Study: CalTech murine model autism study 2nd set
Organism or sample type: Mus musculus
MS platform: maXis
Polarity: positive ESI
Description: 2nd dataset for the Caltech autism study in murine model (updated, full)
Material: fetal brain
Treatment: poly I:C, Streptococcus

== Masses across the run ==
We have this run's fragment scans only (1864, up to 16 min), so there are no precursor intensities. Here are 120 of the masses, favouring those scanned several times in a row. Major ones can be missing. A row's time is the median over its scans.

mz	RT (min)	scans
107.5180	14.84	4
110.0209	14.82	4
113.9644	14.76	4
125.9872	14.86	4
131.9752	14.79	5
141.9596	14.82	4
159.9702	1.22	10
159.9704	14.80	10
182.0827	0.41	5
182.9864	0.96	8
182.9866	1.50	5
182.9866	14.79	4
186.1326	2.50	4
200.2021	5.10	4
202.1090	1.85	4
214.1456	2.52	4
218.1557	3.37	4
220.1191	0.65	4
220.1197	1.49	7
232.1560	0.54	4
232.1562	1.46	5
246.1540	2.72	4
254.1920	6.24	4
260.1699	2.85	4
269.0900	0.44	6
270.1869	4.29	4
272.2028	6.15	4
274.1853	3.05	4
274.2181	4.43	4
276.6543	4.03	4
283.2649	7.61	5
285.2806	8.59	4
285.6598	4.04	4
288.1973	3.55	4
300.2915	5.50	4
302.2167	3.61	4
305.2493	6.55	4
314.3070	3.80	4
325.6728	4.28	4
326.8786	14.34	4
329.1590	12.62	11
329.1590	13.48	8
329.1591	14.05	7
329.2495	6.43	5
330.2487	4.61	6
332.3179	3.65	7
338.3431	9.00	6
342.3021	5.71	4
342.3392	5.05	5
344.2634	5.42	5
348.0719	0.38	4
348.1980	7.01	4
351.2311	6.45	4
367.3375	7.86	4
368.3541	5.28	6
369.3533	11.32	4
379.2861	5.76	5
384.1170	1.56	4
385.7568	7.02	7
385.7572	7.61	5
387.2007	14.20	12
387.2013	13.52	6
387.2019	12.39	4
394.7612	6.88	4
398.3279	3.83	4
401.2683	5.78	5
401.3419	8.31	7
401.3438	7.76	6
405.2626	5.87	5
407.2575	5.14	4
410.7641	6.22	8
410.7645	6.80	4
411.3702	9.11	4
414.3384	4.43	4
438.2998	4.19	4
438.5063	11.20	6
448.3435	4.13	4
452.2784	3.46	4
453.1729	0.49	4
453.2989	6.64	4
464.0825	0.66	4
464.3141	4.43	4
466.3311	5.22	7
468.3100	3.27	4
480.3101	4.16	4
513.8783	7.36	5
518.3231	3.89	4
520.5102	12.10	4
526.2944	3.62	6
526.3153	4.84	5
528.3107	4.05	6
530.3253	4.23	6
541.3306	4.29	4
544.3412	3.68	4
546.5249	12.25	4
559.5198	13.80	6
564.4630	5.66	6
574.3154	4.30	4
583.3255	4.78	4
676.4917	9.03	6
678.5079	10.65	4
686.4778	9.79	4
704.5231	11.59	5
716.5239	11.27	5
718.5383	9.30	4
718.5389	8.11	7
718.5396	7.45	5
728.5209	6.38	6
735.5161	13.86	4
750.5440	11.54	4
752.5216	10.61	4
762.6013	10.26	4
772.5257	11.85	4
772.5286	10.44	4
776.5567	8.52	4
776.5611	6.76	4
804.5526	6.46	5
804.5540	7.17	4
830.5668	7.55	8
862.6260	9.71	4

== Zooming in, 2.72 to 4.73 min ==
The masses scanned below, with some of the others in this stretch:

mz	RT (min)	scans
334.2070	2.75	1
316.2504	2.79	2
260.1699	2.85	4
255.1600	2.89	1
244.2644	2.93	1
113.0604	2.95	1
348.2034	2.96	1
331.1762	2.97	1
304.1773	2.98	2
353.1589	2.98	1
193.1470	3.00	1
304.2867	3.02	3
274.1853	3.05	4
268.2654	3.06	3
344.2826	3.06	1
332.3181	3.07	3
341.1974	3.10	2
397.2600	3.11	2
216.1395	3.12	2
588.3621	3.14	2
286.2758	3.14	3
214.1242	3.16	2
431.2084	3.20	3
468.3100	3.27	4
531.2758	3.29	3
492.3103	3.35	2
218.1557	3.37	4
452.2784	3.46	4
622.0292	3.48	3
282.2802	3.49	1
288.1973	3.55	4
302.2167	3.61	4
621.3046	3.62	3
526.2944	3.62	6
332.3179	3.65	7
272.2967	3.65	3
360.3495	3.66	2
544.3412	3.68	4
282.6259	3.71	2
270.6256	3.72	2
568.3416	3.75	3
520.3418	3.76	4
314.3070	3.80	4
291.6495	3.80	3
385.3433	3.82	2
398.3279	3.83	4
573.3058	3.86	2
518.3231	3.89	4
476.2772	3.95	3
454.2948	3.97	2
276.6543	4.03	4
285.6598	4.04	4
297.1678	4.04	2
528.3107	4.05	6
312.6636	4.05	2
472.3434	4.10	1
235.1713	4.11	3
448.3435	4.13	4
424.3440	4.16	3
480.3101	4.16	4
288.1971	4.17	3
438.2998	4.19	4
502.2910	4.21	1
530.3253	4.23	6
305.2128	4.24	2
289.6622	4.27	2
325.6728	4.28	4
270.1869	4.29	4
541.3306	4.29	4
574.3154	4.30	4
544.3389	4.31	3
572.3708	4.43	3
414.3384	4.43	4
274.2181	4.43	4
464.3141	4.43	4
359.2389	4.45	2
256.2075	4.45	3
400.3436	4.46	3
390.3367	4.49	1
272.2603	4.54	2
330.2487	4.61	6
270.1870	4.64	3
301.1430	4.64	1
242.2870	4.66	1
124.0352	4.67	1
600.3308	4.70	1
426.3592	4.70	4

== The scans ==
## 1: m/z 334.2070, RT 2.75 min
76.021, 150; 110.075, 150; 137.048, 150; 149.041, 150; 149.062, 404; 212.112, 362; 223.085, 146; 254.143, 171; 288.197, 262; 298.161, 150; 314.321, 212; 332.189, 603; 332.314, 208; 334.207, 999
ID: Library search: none. Formula candidates: C16H32NO4S+, score 0.13.

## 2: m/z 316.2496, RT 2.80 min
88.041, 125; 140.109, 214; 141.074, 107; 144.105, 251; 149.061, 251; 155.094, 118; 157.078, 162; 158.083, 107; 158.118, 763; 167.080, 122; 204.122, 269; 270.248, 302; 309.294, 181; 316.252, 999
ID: Tentative composition C17H34NO4+.

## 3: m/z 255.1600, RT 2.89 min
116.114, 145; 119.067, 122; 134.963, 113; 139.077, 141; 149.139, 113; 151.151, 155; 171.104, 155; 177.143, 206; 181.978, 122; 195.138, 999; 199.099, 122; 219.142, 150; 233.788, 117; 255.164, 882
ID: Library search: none. Formula candidates: C14H23O4+, score 0.29. Losses from the precursor: 2 H2O to 219.142, C4H8 to 199.099, C2H4O2 to 195.138. Fragments with one fitting formula: 151.151 C11H19+, 149.139 C5H17N4O+.

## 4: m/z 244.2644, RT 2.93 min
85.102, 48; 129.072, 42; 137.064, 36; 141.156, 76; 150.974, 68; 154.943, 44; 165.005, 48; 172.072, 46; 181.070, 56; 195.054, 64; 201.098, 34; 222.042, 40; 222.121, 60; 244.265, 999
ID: Tentative composition C15H34NO+. A better scan would help confirm this.

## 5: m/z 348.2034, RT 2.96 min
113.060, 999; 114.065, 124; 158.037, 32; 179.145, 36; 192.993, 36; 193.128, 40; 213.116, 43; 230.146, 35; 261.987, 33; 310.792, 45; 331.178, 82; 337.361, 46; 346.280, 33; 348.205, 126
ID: Tentative composition C16H30NO7+. Confidence 0.58.
Peaks:
- 113.060: C6H9O2+
- 213.116: C11H17O4+
- 331.178: C16H27O7+
- 348.205: precursor
Possible structures for C16H26O7 [M+NH4]+ (probability):
- 48% Tetraethylene glycol dimethacrylate, C=C(C)C(=O)OCCOCCOCCOCCOC(=O)C(=C)C
- 52% none of these

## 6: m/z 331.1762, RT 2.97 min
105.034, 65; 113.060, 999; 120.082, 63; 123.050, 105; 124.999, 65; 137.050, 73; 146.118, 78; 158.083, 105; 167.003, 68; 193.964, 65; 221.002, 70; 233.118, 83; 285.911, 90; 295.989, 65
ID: Tentative composition C16H27O7+. This ion alone may not settle the call. Confidence 0.55.
Peaks:
- 105.034: C7H5O+
- 113.060: C6H9O2+
- 233.118: C14H17O3+

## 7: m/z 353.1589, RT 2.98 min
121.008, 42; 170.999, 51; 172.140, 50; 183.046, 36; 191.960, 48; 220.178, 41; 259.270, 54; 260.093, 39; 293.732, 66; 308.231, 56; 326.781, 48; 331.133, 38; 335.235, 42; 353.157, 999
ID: Tentative composition C16H26NaO7+. This ion alone may not settle the call.

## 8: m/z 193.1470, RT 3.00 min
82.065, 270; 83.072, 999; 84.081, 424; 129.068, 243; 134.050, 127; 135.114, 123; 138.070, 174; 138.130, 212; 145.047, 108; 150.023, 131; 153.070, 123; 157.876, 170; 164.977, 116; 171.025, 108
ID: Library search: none. No formula scored well. Fragments with one fitting formula: 138.130 C9H16N+.

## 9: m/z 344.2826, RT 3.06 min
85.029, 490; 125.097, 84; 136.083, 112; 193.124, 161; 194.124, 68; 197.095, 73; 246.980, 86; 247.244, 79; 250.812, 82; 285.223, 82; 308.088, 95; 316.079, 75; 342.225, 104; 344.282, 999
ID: Composition C19H38NO4+; not identified further. A better scan would help confirm this.

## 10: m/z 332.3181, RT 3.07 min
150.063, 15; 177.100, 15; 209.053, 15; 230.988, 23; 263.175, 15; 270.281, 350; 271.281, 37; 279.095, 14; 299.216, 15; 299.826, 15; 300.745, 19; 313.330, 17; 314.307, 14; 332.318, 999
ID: Tentative composition C19H42NO3+. Confidence 0.57.
Peaks:
- 270.281: C17H36NO+
- 332.318: precursor

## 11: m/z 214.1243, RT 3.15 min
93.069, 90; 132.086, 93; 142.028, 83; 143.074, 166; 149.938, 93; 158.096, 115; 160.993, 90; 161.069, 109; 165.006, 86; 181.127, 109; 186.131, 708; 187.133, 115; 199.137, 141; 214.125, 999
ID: Tentative composition C14H16NO+.

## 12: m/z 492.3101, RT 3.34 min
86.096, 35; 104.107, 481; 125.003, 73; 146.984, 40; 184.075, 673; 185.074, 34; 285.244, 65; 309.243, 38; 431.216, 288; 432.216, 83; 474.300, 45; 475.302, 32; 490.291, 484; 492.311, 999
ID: Probably LPC 16:2, C24H46NO7P, as [M+H]+. Confidence 0.80.
Peaks:
- 86.096: C5H12N+
- 104.107: C5H14NO+
- 146.984: C4H4O4P+
- 184.075: C5H15NO4P+
- 285.244: C17H33O3+
- 309.243: C19H33O3+
- 474.300: C24H45NO6P+
- 492.311: precursor

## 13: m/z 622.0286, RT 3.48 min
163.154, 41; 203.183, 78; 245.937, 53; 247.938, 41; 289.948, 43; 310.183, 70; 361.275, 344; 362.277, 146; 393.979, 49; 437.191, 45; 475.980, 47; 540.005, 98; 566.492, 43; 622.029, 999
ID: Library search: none. No formula scored well.

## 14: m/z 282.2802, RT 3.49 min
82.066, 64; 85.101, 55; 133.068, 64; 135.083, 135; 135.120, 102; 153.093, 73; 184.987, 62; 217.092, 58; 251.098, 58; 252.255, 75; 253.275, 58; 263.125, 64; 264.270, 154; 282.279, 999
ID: Tentative composition C18H36NO+.

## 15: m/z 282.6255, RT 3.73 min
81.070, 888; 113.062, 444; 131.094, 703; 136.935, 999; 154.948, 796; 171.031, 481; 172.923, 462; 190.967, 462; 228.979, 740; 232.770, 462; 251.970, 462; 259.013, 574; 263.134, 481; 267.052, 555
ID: Reads as inorganic or metal-containing ion. A better scan would help confirm this. Confidence 0.69.

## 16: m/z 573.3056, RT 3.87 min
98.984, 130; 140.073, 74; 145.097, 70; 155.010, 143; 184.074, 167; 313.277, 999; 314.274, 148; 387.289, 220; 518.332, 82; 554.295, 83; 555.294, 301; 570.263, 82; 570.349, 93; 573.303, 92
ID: A weak lead: LPI 16:0, C25H49O12P, [M+H]+. Confidence 0.68.
Peaks:
- 98.984: H4O4P+
- 155.010: C3H8O5P+
- 313.277: C19H37O3+
- 555.294: C25H48O11P+
- 573.303: precursor

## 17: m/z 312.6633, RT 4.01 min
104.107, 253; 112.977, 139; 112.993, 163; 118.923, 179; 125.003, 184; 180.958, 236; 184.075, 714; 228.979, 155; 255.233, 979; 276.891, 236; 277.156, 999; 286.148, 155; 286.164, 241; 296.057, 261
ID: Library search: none. No formula scored well. Fragments with one fitting formula: 104.107 C5H14NO+. Commonly read as 104.107 (choline), though other structures fit.

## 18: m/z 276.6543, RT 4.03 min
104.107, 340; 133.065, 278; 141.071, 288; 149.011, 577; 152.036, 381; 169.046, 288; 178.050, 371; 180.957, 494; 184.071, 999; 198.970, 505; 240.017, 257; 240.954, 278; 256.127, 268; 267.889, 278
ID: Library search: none. No formula scored well.

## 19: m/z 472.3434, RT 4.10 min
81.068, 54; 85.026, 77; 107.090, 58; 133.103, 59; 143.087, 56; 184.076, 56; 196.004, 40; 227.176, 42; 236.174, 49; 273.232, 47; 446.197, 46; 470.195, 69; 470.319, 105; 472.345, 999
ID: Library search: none. No formula scored well. Fragments with one fitting formula: 143.087 C11H11+.

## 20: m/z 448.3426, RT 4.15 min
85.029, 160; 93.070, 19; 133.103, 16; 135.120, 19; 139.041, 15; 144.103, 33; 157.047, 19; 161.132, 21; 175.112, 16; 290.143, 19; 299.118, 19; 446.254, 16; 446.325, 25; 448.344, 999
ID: Tentative composition C27H46NO4+. Confidence 0.83.
Peaks:
- 85.029: C4H5O2+
- 93.070: C7H9+
- 133.103: C10H13+
- 139.041: C7H7O3+
- 144.103: C7H14NO2+
- 161.132: C12H17+
- 175.112: C12H15O+
- 448.344: precursor

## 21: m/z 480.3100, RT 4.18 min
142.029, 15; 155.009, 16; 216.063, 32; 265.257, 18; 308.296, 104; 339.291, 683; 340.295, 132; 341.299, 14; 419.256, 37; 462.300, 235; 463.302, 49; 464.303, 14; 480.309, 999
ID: LPE 18:1, C23H46NO7P, [M+H]+; lysophosphatidylethanolamine by its class-specific fragments.
Peaks:
- 216.063: C5H15NO6P+
- 308.296: C20H38NO+
- 339.291: C21H39O3+
- 419.256: C21H40O6P+
- 462.300: C23H45NO6P+
- 480.309: precursor

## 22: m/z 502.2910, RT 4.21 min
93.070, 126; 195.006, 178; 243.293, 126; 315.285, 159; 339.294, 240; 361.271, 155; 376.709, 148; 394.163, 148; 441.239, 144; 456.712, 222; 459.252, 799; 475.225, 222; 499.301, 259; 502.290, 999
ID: Appears at about the same time as scan 21, and together they fit one molecule, C23H46NO7P, as [M+H]+ there and [M+Na]+ here. A weak lead: LPE 18:1, C23H46NO7P, [M+Na]+.

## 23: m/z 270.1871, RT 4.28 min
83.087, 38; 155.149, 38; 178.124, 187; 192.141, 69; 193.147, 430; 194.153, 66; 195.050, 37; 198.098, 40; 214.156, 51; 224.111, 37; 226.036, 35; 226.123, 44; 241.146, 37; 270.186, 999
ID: Tentative composition C18H24NO+. A better scan would help confirm this. Confidence 0.77.
Peaks:
- 83.087: C6H11+
- 178.124: C11H16NO+
- 192.141: C12H18NO+
- 226.123: C15H16NO+
- 270.186: precursor

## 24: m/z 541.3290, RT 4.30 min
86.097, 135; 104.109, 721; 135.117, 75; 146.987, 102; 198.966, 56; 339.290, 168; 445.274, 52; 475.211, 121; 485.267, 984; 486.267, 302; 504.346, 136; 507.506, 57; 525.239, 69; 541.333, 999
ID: Tentative composition C24H50N2O9P+. This ion alone may not settle the call. Confidence 0.59.
Peaks:
- 86.097: C5H12N+
- 104.109: C5H14NO+
- 135.117: C10H15+
- 198.966: C3H4O8P+
- 339.290: C21H39O3+
- 485.267: C20H42N2O9P+
- 541.333: precursor

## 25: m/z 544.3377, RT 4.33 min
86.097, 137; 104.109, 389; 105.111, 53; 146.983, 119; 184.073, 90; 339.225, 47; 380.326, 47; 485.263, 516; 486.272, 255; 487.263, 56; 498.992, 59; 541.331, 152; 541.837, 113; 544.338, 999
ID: Likely formula C26H52NO7P ([M+Na]+, ion C26H52NNaO7P+). Confidence 0.83. Class: Glycerophospholipids.
Peaks:
- 86.097: C5H12N+
- 104.109: C5H14NO+
- 146.983: C2H5NaO4P+
- 485.263: C23H43NaO7P+
- 544.338: precursor

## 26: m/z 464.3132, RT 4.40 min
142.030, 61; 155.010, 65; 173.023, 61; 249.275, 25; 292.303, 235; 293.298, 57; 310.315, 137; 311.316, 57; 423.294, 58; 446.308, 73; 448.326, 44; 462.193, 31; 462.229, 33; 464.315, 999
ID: Tentative composition C23H47NO6P+. Confidence 0.87. Class: Glycerophospholipids.
Peaks:
- 155.010: C3H8O5P+
- 292.303: C20H38N+
- 310.315: C20H40NO+
- 423.294: C21H44O6P+
- 446.308: C23H45NO5P+
- 464.315: precursor

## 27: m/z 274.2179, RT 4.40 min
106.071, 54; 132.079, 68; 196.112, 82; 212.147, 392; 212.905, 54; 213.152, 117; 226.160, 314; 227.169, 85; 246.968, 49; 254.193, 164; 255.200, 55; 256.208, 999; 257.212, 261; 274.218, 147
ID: Tentative composition C18H28NO+. Confidence 0.66.
Peaks:
- 212.147: C15H18N+
- 226.160: C16H20N+
- 256.208: C18H26N+
- 274.218: precursor

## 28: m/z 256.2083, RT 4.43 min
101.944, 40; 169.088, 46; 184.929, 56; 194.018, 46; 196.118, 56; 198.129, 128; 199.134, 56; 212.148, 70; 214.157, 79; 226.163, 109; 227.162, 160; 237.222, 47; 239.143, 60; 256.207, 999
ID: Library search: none. No formula scored well.

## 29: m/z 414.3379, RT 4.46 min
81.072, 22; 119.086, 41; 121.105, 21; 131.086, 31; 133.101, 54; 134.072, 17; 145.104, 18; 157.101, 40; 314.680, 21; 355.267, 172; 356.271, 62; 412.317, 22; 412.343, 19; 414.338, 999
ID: Tentative composition C27H44NO2+. Confidence 0.86.
Peaks:
- 81.072: C6H9+
- 119.086: C9H11+
- 131.086: C10H11+
- 133.101: C10H13+
- 157.101: C12H13+
- 355.267: C24H35O2+
- 414.338: precursor
Possible structures for C27H43NO2 [M+H]+ (probability):
- 15% Rubijervine, CC1CCC2C(C)C3C(CC4C5CC=C6CC(O)CCC6(C)C5CC(O)C43C)N2C1
- 7% Solasodine, CC1CCC2(NC1)OC1CC3C4CC=C5CC(O)CCC5(C)C4CCC3(C)C1C2C
- 3% Leptinidine, CC1CC(O)C2C(C)C3C(CC4C5CC=C6CC(O)CCC6(C)C5CCC43C)N2C1
- 75% none of these

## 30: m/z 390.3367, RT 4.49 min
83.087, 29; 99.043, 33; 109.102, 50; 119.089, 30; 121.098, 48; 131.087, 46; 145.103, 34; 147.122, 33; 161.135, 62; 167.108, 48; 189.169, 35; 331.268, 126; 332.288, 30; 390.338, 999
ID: Tentative composition C25H44NO2+. Confidence 0.55.
Peaks:
- 83.087: C6H11+
- 99.043: C5H7O2+
- 109.102: C8H13+
- 131.087: C10H11+
- 145.103: C11H13+
- 161.135: C12H17+
- 167.108: C10H15O2+
- 331.268: C22H35O2+
- 390.338: precursor

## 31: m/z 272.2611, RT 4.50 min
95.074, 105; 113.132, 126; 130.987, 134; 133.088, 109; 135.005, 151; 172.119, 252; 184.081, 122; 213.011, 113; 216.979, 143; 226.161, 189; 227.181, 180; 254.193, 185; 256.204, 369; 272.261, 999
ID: Tentative composition C16H34NO2+. A better scan would help confirm this. Much of the strong signal is not assigned to this ion.

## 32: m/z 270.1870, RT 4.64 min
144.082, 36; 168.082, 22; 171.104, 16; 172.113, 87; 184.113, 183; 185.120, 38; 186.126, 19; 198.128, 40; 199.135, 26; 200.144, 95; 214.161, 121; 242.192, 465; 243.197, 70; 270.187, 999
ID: Likely formula C18H23NO ([M+H]+, ion C18H24NO+). Confidence 0.86.
Peaks:
- 144.082: C10H10N+
- 168.082: C12H10N+
- 172.113: C12H14N+
- 184.113: C13H14N+
- 198.128: C14H16N+
- 200.144: C14H18N+
- 214.161: C15H20N+
- 242.192: C17H24N+
- 270.187: precursor

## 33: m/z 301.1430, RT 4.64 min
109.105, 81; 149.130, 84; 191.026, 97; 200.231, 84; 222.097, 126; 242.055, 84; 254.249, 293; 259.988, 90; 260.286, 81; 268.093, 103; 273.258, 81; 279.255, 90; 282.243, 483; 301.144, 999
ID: Tentative composition C16H22NaO4+. A better scan would help confirm this. Much of the strong signal is not assigned to this ion.

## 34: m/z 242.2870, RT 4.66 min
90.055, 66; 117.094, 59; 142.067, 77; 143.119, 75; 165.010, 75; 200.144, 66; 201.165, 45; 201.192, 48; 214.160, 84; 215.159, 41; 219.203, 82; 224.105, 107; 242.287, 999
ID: Tentative composition C16H36N+. A better scan would help confirm this.

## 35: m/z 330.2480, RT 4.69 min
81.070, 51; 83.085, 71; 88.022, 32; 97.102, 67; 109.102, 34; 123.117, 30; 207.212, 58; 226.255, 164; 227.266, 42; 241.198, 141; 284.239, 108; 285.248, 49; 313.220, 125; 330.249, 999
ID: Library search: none. Formula candidates: C18H36NO2S+, score 0.42. Fragments with one fitting formula: 97.102 C7H13+, 83.085 C6H11+.

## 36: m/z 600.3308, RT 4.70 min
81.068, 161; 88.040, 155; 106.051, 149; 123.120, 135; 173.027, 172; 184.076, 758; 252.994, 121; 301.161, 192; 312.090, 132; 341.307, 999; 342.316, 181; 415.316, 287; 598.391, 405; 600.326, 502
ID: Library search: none. No formula scored well. Fragments with one fitting formula: 88.040 C3H6NO2+.

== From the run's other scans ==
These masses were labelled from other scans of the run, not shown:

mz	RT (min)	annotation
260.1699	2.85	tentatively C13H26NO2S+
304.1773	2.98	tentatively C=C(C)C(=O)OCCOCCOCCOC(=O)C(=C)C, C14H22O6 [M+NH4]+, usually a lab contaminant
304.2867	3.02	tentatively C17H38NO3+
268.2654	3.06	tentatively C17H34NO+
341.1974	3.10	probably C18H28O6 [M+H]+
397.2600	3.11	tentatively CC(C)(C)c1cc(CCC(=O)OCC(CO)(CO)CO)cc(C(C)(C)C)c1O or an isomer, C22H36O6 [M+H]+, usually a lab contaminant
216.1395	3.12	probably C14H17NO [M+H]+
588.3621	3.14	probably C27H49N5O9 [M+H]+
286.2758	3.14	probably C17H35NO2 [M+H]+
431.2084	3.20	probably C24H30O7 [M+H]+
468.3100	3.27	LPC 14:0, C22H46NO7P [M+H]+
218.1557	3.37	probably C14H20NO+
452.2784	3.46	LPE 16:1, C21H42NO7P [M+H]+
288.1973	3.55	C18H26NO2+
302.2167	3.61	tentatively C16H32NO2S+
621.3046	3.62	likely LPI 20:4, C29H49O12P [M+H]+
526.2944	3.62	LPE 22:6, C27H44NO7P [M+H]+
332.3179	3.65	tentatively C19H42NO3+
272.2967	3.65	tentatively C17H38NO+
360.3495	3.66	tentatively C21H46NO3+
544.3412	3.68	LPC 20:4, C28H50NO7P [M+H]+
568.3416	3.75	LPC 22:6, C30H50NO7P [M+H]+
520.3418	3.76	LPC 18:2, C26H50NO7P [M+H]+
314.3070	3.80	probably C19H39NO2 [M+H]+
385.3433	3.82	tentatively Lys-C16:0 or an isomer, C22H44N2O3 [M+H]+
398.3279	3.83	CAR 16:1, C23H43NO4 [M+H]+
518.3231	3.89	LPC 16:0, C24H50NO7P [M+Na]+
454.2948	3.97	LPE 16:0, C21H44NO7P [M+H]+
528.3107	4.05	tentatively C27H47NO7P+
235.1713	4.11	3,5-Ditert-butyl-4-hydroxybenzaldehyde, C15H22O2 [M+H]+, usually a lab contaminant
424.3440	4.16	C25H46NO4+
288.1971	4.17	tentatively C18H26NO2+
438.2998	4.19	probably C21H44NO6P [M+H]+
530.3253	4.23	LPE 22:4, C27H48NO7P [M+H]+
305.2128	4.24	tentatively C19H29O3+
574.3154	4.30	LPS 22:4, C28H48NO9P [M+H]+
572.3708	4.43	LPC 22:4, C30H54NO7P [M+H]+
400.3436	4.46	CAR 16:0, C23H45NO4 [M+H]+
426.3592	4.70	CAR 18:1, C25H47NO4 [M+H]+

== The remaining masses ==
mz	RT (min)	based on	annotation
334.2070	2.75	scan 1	unlabelled
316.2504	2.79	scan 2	tentatively C17H34NO4+
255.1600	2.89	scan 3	unlabelled
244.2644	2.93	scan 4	tentatively C15H34NO+
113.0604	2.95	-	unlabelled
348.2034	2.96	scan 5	tentatively C16H30NO7+
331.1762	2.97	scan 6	tentatively C16H27O7+
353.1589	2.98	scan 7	tentatively C16H26NaO7+
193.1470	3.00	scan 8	unlabelled
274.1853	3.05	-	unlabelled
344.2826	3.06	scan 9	probably C19H38NO4+
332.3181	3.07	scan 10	tentatively C19H42NO3+
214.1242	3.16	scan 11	tentatively C14H16NO+
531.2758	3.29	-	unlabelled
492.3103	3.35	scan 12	likely LPC 16:2, C24H46NO7P [M+H]+
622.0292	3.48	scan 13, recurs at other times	unlabelled (perhaps background, or a peak's tail)
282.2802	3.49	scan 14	tentatively C18H36NO+
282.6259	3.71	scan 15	probably an inorganic or metal-containing ion
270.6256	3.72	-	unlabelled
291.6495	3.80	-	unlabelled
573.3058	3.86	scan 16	tentatively LPI 16:0, C25H49O12P [M+H]+
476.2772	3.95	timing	probably [M+Na]+ of the molecule that gives 454.2948 (LPE 16:0)
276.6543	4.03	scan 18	unlabelled
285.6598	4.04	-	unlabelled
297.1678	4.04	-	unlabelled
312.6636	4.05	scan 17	unlabelled
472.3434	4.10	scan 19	unlabelled
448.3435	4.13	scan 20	tentatively C27H46NO4+
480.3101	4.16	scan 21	LPE 18:1, C23H46NO7P [M+H]+
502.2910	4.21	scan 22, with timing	probably [M+Na]+ of the molecule that gives 480.3101 (LPE 18:1)
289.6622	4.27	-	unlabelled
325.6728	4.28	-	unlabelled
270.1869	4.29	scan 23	tentatively C18H24NO+
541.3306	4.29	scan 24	tentatively C24H50N2O9P+
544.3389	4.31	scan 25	probably C26H52NO7P [M+Na]+
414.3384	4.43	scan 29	tentatively C27H44NO2+
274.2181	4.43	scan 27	tentatively C18H28NO+
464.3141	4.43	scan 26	tentatively C23H47NO6P+
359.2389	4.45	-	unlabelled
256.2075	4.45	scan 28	unlabelled
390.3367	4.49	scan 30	tentatively C25H44NO2+
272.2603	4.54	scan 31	tentatively C16H34NO2+ (the spectrum may be mixed)
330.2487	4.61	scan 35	unlabelled
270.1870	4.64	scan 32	probably C18H23NO [M+H]+
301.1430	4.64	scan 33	tentatively C16H22NaO4+ (the spectrum may be mixed)
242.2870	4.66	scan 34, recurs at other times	tentatively C16H36N+ (perhaps background, or a peak's tail)
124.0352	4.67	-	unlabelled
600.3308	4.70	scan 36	unlabelled

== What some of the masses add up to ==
- At 3.97 min, 2 masses probably come from one molecule, LPE 16:0 (C21H44NO7P): 454.2948 [M+H]+ and 476.2772 [M+Na]+.
- At 4.16 min, 2 masses probably come from one molecule, LPE 18:1 (C23H46NO7P): 480.3101 [M+H]+ and 502.2910 [M+Na]+.